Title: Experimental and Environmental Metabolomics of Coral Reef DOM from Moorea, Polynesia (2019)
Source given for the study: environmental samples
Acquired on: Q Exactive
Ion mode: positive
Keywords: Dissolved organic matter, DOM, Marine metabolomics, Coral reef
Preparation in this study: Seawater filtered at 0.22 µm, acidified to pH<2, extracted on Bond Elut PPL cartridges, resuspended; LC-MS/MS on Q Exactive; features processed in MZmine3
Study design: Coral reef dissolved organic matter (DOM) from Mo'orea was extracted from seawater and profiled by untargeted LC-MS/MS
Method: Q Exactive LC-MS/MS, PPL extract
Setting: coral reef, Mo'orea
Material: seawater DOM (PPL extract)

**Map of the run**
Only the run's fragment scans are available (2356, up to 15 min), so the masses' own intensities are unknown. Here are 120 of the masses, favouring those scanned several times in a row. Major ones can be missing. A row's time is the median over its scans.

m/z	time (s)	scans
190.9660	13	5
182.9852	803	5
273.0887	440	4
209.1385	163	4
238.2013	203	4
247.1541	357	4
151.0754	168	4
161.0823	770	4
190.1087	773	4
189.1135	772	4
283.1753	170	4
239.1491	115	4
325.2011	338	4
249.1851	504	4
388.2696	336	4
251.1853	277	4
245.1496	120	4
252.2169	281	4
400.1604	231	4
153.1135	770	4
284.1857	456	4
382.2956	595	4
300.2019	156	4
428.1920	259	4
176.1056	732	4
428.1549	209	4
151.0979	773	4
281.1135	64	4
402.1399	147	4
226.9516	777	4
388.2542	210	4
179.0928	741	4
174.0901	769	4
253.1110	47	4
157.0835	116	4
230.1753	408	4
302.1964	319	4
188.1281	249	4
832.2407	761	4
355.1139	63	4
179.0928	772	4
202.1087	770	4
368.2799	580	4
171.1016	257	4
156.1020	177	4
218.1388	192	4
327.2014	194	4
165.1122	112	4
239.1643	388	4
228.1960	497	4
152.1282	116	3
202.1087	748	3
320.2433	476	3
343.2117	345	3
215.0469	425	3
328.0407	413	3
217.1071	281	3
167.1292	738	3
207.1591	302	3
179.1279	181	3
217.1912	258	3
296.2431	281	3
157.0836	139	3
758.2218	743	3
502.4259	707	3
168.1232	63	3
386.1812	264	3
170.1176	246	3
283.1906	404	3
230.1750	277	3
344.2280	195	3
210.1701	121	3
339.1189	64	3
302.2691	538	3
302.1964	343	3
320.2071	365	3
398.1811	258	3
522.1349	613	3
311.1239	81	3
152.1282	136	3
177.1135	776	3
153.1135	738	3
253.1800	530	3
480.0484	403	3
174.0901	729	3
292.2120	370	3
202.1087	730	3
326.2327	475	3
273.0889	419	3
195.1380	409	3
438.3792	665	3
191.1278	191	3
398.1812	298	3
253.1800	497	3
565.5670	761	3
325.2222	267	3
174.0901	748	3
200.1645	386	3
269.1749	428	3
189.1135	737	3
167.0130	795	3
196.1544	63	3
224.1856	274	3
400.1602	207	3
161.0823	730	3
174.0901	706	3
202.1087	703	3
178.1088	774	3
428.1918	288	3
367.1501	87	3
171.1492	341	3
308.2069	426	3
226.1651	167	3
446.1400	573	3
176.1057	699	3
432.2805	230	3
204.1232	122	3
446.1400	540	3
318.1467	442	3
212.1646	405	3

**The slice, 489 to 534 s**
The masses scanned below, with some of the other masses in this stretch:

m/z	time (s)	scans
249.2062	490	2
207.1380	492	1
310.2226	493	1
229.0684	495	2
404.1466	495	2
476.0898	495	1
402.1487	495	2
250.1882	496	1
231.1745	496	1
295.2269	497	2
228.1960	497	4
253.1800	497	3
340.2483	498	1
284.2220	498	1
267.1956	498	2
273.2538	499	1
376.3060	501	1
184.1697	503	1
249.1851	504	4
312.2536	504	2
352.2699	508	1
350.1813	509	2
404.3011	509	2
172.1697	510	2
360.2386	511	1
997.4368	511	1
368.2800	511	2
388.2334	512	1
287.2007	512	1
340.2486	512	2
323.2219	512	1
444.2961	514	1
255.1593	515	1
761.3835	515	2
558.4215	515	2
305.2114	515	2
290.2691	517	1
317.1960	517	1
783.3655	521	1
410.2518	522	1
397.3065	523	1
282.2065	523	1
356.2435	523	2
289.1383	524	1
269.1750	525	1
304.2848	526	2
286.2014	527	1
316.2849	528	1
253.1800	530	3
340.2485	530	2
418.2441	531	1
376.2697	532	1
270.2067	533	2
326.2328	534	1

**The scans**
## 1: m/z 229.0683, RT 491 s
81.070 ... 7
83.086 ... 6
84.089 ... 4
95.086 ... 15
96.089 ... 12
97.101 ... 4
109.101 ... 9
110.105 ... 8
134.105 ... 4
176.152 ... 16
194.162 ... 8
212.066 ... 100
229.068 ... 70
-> Best ion formula, uncertain: C14H13OS+. (p = 0.65).
Fragment ions:
- 229.068: C14H13OS+ precursor
- 212.066: C14H12S+•
- 81.070: C6H9+

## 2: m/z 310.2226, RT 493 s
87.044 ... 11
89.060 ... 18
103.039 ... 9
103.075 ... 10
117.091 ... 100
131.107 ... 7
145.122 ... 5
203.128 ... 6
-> Ion C14H32NO6+, likely [M+NH4]+ of C14H28O6; structure open. (p = 0.93).
Fragment ions:
- 145.122: C8H17O2+
- 131.107: C7H15O2+
- 117.091: C6H13O2+
- 103.075: C5H11O2+
- 103.039: C4H7O3+
- 89.060: C4H9O2+
- 87.044: C4H7O2+
Structure candidates for C14H28O6 [M+NH4]+, most likely first:
- CCCCOCCOCCOCC(=O)OCCOCC (in silico) 0.08
- ethyl 2-[2-[2-(2-butoxyethoxy)ethoxy]ethoxy]acetate, CCCCOCCOCCOCCOCC(=O)OCC 0.05
- not listed 0.87

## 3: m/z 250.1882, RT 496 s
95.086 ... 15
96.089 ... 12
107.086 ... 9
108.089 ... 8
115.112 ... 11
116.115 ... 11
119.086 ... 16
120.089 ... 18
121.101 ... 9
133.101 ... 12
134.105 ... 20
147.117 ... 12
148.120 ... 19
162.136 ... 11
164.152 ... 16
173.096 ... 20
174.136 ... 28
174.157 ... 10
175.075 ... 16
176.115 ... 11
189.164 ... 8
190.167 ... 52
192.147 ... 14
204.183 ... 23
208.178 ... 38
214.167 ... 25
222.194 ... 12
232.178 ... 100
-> Composition C16H25O2+; not identified further. The selected precursor is its M+1 isotope peak.

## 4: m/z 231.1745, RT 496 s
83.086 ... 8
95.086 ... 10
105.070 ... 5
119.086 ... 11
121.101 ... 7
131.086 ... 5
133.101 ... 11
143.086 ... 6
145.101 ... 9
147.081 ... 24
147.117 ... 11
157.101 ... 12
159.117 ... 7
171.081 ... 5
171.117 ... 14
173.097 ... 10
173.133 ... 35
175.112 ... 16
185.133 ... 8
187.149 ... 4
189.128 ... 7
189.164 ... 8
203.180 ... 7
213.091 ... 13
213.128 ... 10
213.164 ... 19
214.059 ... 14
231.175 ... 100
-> Composition C16H23O+; not identified further. (p = 1.00).
Fragment ions:
- 231.175: C16H23O+ precursor
- 213.164: C16H21+ (loss of H2O)
- 203.180: C15H23+ (loss of CO)
- 189.164: C14H21+ (loss of C2H2O)
- 189.128: C13H17O+ (loss of C3H6)
- 187.149: C14H19+ (loss of C2H4O)
- 185.133: C14H17+ (loss of C2H6O)
- 175.112: C12H15O+ (loss of C4H8)
- 173.133: C13H17+ (loss of C3H6O)
- 173.097: C12H13O+ (loss of C4H10)
- 171.117: C13H15+ (loss of C3H8O)
- 159.117: C12H15+ (loss of C4H8O)
- 157.101: C12H13+ (loss of C4H10O)
- 147.117: C11H15+ (loss of C5H8O)
- 147.081: C10H11O+ (loss of C6H12)
- 145.101: C11H13+ (loss of C5H10O)
- 143.086: C11H11+ (loss of C5H12O)
- 133.101: C10H13+ (loss of C6H10O)
- 131.086: C10H11+
- 121.101: C9H13+
- 119.086: C9H11+
- 105.070: C8H9+
- 95.086: C7H11+
- 83.086: C6H11+

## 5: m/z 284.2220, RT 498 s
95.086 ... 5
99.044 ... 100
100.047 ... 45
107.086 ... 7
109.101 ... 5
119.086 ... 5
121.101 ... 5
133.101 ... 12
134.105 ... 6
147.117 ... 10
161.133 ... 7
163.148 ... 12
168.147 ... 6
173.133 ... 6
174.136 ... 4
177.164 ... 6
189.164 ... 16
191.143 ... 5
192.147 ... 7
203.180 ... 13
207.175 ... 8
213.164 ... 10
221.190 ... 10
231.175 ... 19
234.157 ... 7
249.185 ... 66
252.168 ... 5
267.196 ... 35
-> Ion C16H30NO3+, likely [M+NH4]+ of C16H26O3; structure open. (p = 0.99).
Fragment ions:
- 267.196: C16H27O3+ (loss of NH3)
- 249.185: C16H25O2+ (loss of H2O + NH3)
- 231.175: C16H23O+ (loss of 2 H2O + NH3)
- 221.190: C15H25O+ (loss of CH5NO2)
- 213.164: C16H21+
- 207.175: C14H23O+ (loss of C2H7NO2)
- 203.180: C15H23+
- 191.143: C13H19O+
- 189.164: C14H21+
- 177.164: C13H21+
- 173.133: C13H17+
- 163.148: C12H19+
- 147.117: C11H15+
- 133.101: C10H13+
- 121.101: C9H13+
- 119.086: C9H11+
- 109.101: C8H13+
- 107.086: C8H11+
- 99.044: C5H7O2+
- 95.086: C7H11+

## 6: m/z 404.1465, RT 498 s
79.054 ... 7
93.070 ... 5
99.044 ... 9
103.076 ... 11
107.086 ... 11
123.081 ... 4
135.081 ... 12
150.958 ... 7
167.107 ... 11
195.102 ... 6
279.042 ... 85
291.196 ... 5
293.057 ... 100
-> Best ion formula, uncertain: C15H33BrNO6+. The selected precursor is its M+2 isotope peak.

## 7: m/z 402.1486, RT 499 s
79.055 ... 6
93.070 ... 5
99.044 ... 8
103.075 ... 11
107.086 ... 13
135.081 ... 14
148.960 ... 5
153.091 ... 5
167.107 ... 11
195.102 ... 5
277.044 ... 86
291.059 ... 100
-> Best ion formula, uncertain: C15H33BrNO6+. (p = 0.80).
Fragment ions:
- 291.059: C12H20BrO3+
- 195.102: C11H15O3+
- 167.107: C10H15O2+
- 153.091: C9H13O2+
- 148.960: C4H6BrO+
- 135.081: C9H11O+
- 107.086: C8H11+
- 103.075: C5H11O2+
- 99.044: C5H7O2+
- 93.070: C7H9+
- 79.055: C6H7+

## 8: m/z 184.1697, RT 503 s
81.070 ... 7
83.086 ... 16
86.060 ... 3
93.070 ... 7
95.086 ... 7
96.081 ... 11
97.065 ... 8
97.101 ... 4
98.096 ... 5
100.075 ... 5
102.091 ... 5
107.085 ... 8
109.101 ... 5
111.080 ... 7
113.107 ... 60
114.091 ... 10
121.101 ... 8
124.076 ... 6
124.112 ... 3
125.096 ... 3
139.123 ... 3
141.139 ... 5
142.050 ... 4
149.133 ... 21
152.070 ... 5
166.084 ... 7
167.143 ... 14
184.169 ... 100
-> Composition C11H22NO+; not identified further. (p = 1.00).
Fragment ions:
- 184.169: C11H22NO+ precursor
- 167.143: C11H19O+ (loss of NH3)
- 149.133: C11H17+ (loss of H2O + NH3)
- 125.096: C8H13O+ (loss of C3H9N)
- 124.112: C8H14N+ (loss of C3H8O)
- 121.101: C9H13+
- 114.091: C6H12NO+ (loss of C5H10)
- 111.080: C7H11O+ (loss of C4H11N)
- 109.101: C8H13+ (loss of C3H9NO)
- 107.085: C8H11+
- 102.091: C5H12NO+ (loss of C6H10)
- 100.075: C5H10NO+ (loss of C6H12)
- 98.096: C6H12N+ (loss of C5H10O)
- 97.101: C7H13+ (loss of C4H9NO)
- 97.065: C6H9O+ (loss of C5H13N)
- 96.081: C6H10N+ (loss of C5H12O)
- 95.086: C7H11+ (loss of C4H11NO)
- 93.070: C7H9+
- 86.060: C4H8NO+ (loss of C7H14)
- 83.086: C6H11+
- 81.070: C6H9+
Structure candidates for C11H23NO2 [M+H-H2O]+, most likely first:
- 3-hydroxyundecanamide, CCCCCCCCC(O)CC(N)=O 0.05
- not listed 0.95

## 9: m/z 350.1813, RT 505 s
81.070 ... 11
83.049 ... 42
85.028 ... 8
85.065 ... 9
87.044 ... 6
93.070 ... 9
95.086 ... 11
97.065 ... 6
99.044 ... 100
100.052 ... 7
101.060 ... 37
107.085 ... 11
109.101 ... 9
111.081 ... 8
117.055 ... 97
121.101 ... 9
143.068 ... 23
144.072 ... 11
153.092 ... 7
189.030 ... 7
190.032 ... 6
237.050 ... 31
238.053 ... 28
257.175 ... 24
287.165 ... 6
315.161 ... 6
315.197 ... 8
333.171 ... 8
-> Composition C15H28NO8+; not identified further. (p = 0.97).
Fragment ions:
- 257.175: C14H25O4+ (loss of CH3NO4)
- 153.092: C9H13O2+
- 121.101: C9H13+
- 117.055: C5H9O3+
- 111.081: C7H11O+
- 109.101: C8H13+
- 107.085: C8H11+
- 101.060: C5H9O2+
- 99.044: C5H7O2+
- 97.065: C6H9O+
- 95.086: C7H11+
- 93.070: C7H9+
- 87.044: C4H7O2+
- 85.065: C5H9O+
- 85.028: C4H5O2+
- 83.049: C5H7O+
- 81.070: C6H9+

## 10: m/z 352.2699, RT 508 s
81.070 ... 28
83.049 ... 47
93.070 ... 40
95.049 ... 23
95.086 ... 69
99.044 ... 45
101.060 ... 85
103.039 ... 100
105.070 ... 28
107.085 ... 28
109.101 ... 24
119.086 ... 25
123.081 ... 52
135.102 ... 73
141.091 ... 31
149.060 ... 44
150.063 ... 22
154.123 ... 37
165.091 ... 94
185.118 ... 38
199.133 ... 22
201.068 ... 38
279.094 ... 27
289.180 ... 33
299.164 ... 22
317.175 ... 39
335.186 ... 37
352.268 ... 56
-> Composition C17H38NO6+; not identified further. This ion alone may not settle the call. (p = 0.91).
Fragment ions:
- 352.268: C17H38NO6+ precursor
- 185.118: C10H17O3+
- 165.091: C10H13O2+
- 154.123: C9H16NO+
- 149.060: C9H9O2+
- 141.091: C8H13O2+
- 135.102: C6H15O3+
- 123.081: C8H11O+
- 119.086: C9H11+
- 109.101: C8H13+
- 107.085: C8H11+
- 105.070: C8H9+
- 103.039: C4H7O3+
- 101.060: C5H9O2+
- 99.044: C5H7O2+
- 95.086: C7H11+
- 95.049: C6H7O+
- 93.070: C7H9+
- 83.049: C5H7O+
- 81.070: C6H9+

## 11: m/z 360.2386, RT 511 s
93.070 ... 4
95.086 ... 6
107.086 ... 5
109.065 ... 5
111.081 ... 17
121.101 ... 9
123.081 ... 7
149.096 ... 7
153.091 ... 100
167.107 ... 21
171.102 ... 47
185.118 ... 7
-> Ion C18H34NO6+, likely [M+NH4]+ of C18H30O6; structure open. (p = 0.73).
Fragment ions:
- 185.118: C10H17O3+
- 171.102: C9H15O3+
- 167.107: C10H15O2+
- 153.091: C9H13O2+
- 149.096: C10H13O+
- 123.081: C8H11O+
- 121.101: C9H13+
- 111.081: C7H11O+
- 109.065: C7H9O+
- 107.086: C8H11+
- 95.086: C7H11+
- 93.070: C7H9+

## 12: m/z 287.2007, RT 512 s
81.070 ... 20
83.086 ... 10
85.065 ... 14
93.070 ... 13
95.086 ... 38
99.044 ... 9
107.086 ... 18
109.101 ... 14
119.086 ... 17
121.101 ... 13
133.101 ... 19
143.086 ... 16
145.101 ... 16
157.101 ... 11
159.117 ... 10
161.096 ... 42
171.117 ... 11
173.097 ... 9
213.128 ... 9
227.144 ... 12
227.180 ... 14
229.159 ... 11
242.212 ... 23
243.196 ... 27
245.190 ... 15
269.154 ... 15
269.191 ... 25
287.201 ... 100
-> Composition C19H27O2+; not identified further. (p = 1.00).
Fragment ions:
- 287.201: C19H27O2+ precursor
- 269.191: C19H25O+ (loss of H2O)
- 245.190: C17H25O+ (loss of C2H2O)
- 229.159: C16H21O+ (loss of C3H6O)
- 227.180: C17H23+ (loss of C2H4O2)
- 227.144: C16H19O+ (loss of C3H8O)
- 213.128: C15H17O+ (loss of C4H10O)
- 173.097: C12H13O+
- 171.117: C13H15+
- 161.096: C11H13O+
- 159.117: C12H15+
- 157.101: C12H13+
- 145.101: C11H13+
- 143.086: C11H11+
- 133.101: C10H13+
- 121.101: C9H13+
- 119.086: C9H11+
- 109.101: C8H13+
- 107.086: C8H11+
- 99.044: C5H7O2+
- 95.086: C7H11+
- 93.070: C7H9+
- 85.065: C5H9O+
- 83.086: C6H11+
- 81.070: C6H9+

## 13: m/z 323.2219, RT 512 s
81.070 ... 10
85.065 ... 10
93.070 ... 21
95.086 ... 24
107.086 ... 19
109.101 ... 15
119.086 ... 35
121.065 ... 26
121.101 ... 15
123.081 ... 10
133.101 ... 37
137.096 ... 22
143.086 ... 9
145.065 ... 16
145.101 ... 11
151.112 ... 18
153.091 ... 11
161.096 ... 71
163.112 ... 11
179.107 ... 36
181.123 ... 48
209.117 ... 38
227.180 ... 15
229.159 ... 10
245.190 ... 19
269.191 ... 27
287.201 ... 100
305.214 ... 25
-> Composition C19H31O4+; not identified further. (p = 1.00).
Fragment ions:
- 287.201: C19H27O2+ (loss of 2 H2O)
- 269.191: C19H25O+ (loss of 3 H2O)
- 245.190: C17H25O+ (loss of C2H6O3)
- 229.159: C16H21O+
- 227.180: C17H23+
- 209.117: C12H17O3+
- 181.123: C11H17O2+
- 179.107: C11H15O2+
- 163.112: C11H15O+
- 161.096: C11H13O+
- 153.091: C9H13O2+
- 151.112: C10H15O+
- 145.101: C11H13+
- 145.065: C10H9O+
- 143.086: C11H11+
- 137.096: C9H13O+
- 133.101: C10H13+
- 123.081: C8H11O+
- 121.101: C9H13+
- 121.065: C8H9O+
- 119.086: C9H11+
- 109.101: C8H13+
- 107.086: C8H11+
- 95.086: C7H11+
- 93.070: C7H9+
- 85.065: C5H9O+
- 81.070: C6H9+

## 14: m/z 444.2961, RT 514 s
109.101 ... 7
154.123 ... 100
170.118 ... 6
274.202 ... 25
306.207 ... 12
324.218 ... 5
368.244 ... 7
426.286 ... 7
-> Ion C23H42NO7+, likely [M+H]+ of C23H41NO7; structure open. (p = 0.96).
Fragment ions:
- 426.286: C23H40NO6+ (loss of H2O)
- 368.244: C20H34NO5+ (loss of C3H8O2)
- 324.218: C18H30NO4+
- 274.202: C14H28NO4+
- 170.118: C9H16NO2+
- 154.123: C9H16NO+
- 109.101: C8H13+

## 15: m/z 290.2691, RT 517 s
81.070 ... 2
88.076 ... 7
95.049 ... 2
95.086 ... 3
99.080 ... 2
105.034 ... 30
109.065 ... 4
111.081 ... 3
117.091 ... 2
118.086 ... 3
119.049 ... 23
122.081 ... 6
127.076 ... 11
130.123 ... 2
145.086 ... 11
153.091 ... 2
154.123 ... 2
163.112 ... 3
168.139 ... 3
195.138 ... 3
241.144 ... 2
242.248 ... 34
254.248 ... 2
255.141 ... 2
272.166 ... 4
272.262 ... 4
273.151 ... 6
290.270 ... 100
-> Composition C16H36NO3+; not identified further. (p = 0.91).
Fragment ions:
- 290.270: C16H36NO3+ precursor
- 254.248: C16H32NO+ (loss of 2 H2O)
- 242.248: C15H32NO+ (loss of CH4O2)
- 154.123: C9H16NO+
- 145.086: C7H13O3+
- 130.123: C7H16NO+
- 127.076: C7H11O2+
- 122.081: C4H12NO3+
- 118.086: C5H12NO2+
- 117.091: C6H13O2+
- 111.081: C7H11O+
- 109.065: C7H9O+
- 99.080: C6H11O+
- 95.086: C7H11+
- 95.049: C6H7O+
- 88.076: C4H10NO+
- 81.070: C6H9+

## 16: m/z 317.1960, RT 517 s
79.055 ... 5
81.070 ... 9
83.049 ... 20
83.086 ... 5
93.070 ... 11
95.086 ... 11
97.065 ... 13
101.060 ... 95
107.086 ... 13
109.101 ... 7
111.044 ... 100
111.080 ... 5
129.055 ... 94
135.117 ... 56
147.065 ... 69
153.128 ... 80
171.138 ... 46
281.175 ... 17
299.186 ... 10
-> Level 3: related to the [M+H]+ ion of 3-hydroxydecanoyl glutamic acid, CCCCCCCC(O)CC(=O)NC(CCC(=O)O)C(=O)O, with +CH -N (-0.9952 Da). Ion C16H29O6+, neutral C16H28O6. The link is tentative.
Fragment ions:
- 299.186: C16H27O5+ (loss of H2O)
- 281.175: C16H25O4+ (loss of 2 H2O)
- 153.128: C10H17O+
- 147.065: C6H11O4+
- 135.117: C10H15+
- 129.055: C6H9O3+
- 109.101: C8H13+
- 107.086: C8H11+
- 101.060: C5H9O2+
- 97.065: C6H9O+
- 95.086: C7H11+
- 93.070: C7H9+
- 83.086: C6H11+
- 83.049: C5H7O+
- 81.070: C6H9+
- 79.055: C6H7+

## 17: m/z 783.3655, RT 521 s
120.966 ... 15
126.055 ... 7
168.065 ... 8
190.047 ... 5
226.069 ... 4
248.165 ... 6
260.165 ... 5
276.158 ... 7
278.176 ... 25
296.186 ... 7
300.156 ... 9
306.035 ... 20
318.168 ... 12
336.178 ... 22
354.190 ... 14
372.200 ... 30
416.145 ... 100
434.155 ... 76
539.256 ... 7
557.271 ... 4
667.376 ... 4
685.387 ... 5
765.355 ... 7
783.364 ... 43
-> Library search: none. No formula scored well. Fragments with one fitting formula: 168.065 C8H10NO3+, 126.055 C6H8NO2+.

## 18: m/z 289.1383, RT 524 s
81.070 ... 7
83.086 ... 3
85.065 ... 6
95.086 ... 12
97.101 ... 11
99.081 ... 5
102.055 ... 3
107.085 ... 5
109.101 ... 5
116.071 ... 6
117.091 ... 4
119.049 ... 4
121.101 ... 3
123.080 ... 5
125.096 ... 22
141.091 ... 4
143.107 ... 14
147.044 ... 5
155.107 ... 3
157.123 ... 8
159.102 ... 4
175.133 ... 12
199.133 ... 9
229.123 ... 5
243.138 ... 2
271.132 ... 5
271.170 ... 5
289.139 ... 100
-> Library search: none. No formula scored well. Fragments with one fitting formula: 159.102 C8H15O3+, 157.123 C9H17O2+, 155.107 C9H15O2+, 143.107 C8H15O2+, 141.091 C8H13O2+, 125.096 C8H13O+, 123.080 C8H11O+, 121.101 C9H13+, 117.091 C6H13O2+, 116.071 C5H10NO2+, 109.101 C8H13+, 107.085 C8H11+, 102.055 C4H8NO2+, 99.081 C6H11O+, 97.101 C7H13+, 95.086 C7H11+, 85.065 C5H9O+, 83.086 C6H11+, 81.070 C6H9+.

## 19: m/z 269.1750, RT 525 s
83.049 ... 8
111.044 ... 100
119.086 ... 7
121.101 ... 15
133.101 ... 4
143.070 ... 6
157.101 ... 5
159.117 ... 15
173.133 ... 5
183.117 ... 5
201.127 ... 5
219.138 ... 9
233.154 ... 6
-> Ion C15H25O4+, likely [M+H]+ of C15H24O4; structure open. (p = 0.75).
Fragment ions:
- 233.154: C15H21O2+ (loss of 2 H2O)
- 219.138: C14H19O2+
- 201.127: C14H17O+
- 183.117: C14H15+
- 173.133: C13H17+
- 159.117: C12H15+
- 157.101: C12H13+
- 143.070: C7H11O3+
- 133.101: C10H13+
- 121.101: C9H13+
- 119.086: C9H11+
- 111.044: C6H7O2+
- 83.049: C5H7O+

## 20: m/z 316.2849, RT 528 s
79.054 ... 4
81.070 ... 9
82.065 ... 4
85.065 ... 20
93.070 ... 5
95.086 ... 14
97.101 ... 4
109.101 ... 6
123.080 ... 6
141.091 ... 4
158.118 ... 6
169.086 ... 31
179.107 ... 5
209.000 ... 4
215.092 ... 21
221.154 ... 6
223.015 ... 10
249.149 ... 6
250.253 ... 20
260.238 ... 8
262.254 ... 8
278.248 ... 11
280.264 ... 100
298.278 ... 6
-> Ion C18H38NO3+, likely [M+H]+ of C18H37NO3; structure open. (p = 0.95).
Fragment ions:
- 280.264: C18H34NO+ (loss of 2 H2O)
- 262.254: C18H32N+ (loss of 3 H2O)
- 250.253: C17H32N+
- 158.118: C8H16NO2+
- 141.091: C8H13O2+
- 123.080: C8H11O+
- 109.101: C8H13+
- 97.101: C7H13+
- 95.086: C7H11+
- 93.070: C7H9+
- 85.065: C5H9O+
- 82.065: C5H8N+
- 81.070: C6H9+
- 79.054: C6H7+

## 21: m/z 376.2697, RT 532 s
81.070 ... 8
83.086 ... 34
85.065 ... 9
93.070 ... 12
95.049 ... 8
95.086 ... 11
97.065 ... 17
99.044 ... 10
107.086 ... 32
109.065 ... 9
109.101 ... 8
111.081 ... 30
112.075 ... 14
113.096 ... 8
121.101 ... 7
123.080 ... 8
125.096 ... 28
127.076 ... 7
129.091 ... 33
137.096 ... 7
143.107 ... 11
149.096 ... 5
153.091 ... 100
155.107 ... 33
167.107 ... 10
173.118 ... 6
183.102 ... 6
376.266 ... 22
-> Ion C19H38NO6+, likely [M+NH4]+ of C19H34O6; structure open. (p = 0.84).
Fragment ions:
- 376.266: C19H38NO6+ precursor
- 183.102: C10H15O3+
- 173.118: C9H17O3+
- 167.107: C10H15O2+
- 155.107: C9H15O2+
- 153.091: C9H13O2+
- 149.096: C10H13O+
- 143.107: C8H15O2+
- 137.096: C9H13O+
- 129.091: C7H13O2+
- 127.076: C7H11O2+
- 125.096: C8H13O+
- 123.080: C8H11O+
- 121.101: C9H13+
- 113.096: C7H13O+
- 111.081: C7H11O+
- 109.101: C8H13+
- 109.065: C7H9O+
- 107.086: C8H11+
- 99.044: C5H7O2+
- 97.065: C6H9O+
- 95.086: C7H11+
- 95.049: C6H7O+
- 93.070: C7H9+
- 85.065: C5H9O+
- 83.086: C6H11+
- 81.070: C6H9+

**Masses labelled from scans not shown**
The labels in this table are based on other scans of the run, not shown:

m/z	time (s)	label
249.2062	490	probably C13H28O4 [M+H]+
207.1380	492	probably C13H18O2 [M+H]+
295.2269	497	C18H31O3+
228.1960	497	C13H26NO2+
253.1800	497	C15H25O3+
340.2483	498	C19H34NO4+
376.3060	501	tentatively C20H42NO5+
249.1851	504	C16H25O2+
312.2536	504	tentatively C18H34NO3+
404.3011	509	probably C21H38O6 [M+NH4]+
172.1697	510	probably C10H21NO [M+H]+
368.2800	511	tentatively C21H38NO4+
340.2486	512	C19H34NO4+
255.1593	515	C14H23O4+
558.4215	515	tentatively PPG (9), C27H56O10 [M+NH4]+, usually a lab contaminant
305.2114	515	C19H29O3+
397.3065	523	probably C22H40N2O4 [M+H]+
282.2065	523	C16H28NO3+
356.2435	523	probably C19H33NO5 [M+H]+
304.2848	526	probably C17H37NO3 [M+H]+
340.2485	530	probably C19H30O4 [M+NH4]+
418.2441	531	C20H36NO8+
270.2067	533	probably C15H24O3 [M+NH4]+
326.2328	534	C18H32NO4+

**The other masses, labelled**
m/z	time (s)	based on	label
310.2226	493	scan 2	probably C14H28O6 [M+NH4]+
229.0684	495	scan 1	tentatively C14H13OS+
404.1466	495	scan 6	perhaps an isotope peak of C15H33BrNO6+
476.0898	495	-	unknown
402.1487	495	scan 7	tentatively C15H33BrNO6+
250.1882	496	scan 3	perhaps an isotope peak of C16H25O2+
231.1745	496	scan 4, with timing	probably [M+H-2H2O]+ of the molecule that gives 284.2220 (C16H26O3)
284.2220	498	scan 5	probably C16H26O3 [M+NH4]+
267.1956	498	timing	probably [M+H]+ of the molecule that gives 284.2220 (C16H26O3)
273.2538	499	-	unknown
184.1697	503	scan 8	C11H22NO+
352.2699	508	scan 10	probably C17H38NO6+
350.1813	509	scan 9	C15H28NO8+
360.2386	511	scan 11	probably C18H30O6 [M+NH4]+
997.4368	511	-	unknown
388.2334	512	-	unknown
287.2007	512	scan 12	C19H27O2+
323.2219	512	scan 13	C19H31O4+
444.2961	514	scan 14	probably C23H41NO7 [M+H]+
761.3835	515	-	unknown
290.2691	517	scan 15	C16H36NO3+
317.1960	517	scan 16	probably C16H28O6 [M+H]+
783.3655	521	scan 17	unknown
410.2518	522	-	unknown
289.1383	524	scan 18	unknown
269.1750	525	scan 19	probably C15H24O4 [M+H]+
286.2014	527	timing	probably [M+NH4]+ of the molecule that gives 269.1750 (C15H24O4)
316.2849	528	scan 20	probably C18H37NO3 [M+H]+
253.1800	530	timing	probably [M+H]+ of the molecule that gives 270.2067 (C15H24O3)
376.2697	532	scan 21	probably C19H34O6 [M+NH4]+

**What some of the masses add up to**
- At 498 s, 3 masses probably come from one molecule, C16H26O3: 284.2220 [M+NH4]+, 267.1956 [M+H]+ and 231.1745 [M+H-2H2O]+.
- At 525 s, 2 masses probably come from one molecule, C15H24O4: 269.1750 [M+H]+ and 286.2014 [M+NH4]+.
- At 533 s, 2 masses probably come from one molecule, C15H24O3: 270.2067 [M+NH4]+ and 253.1800 [M+H]+.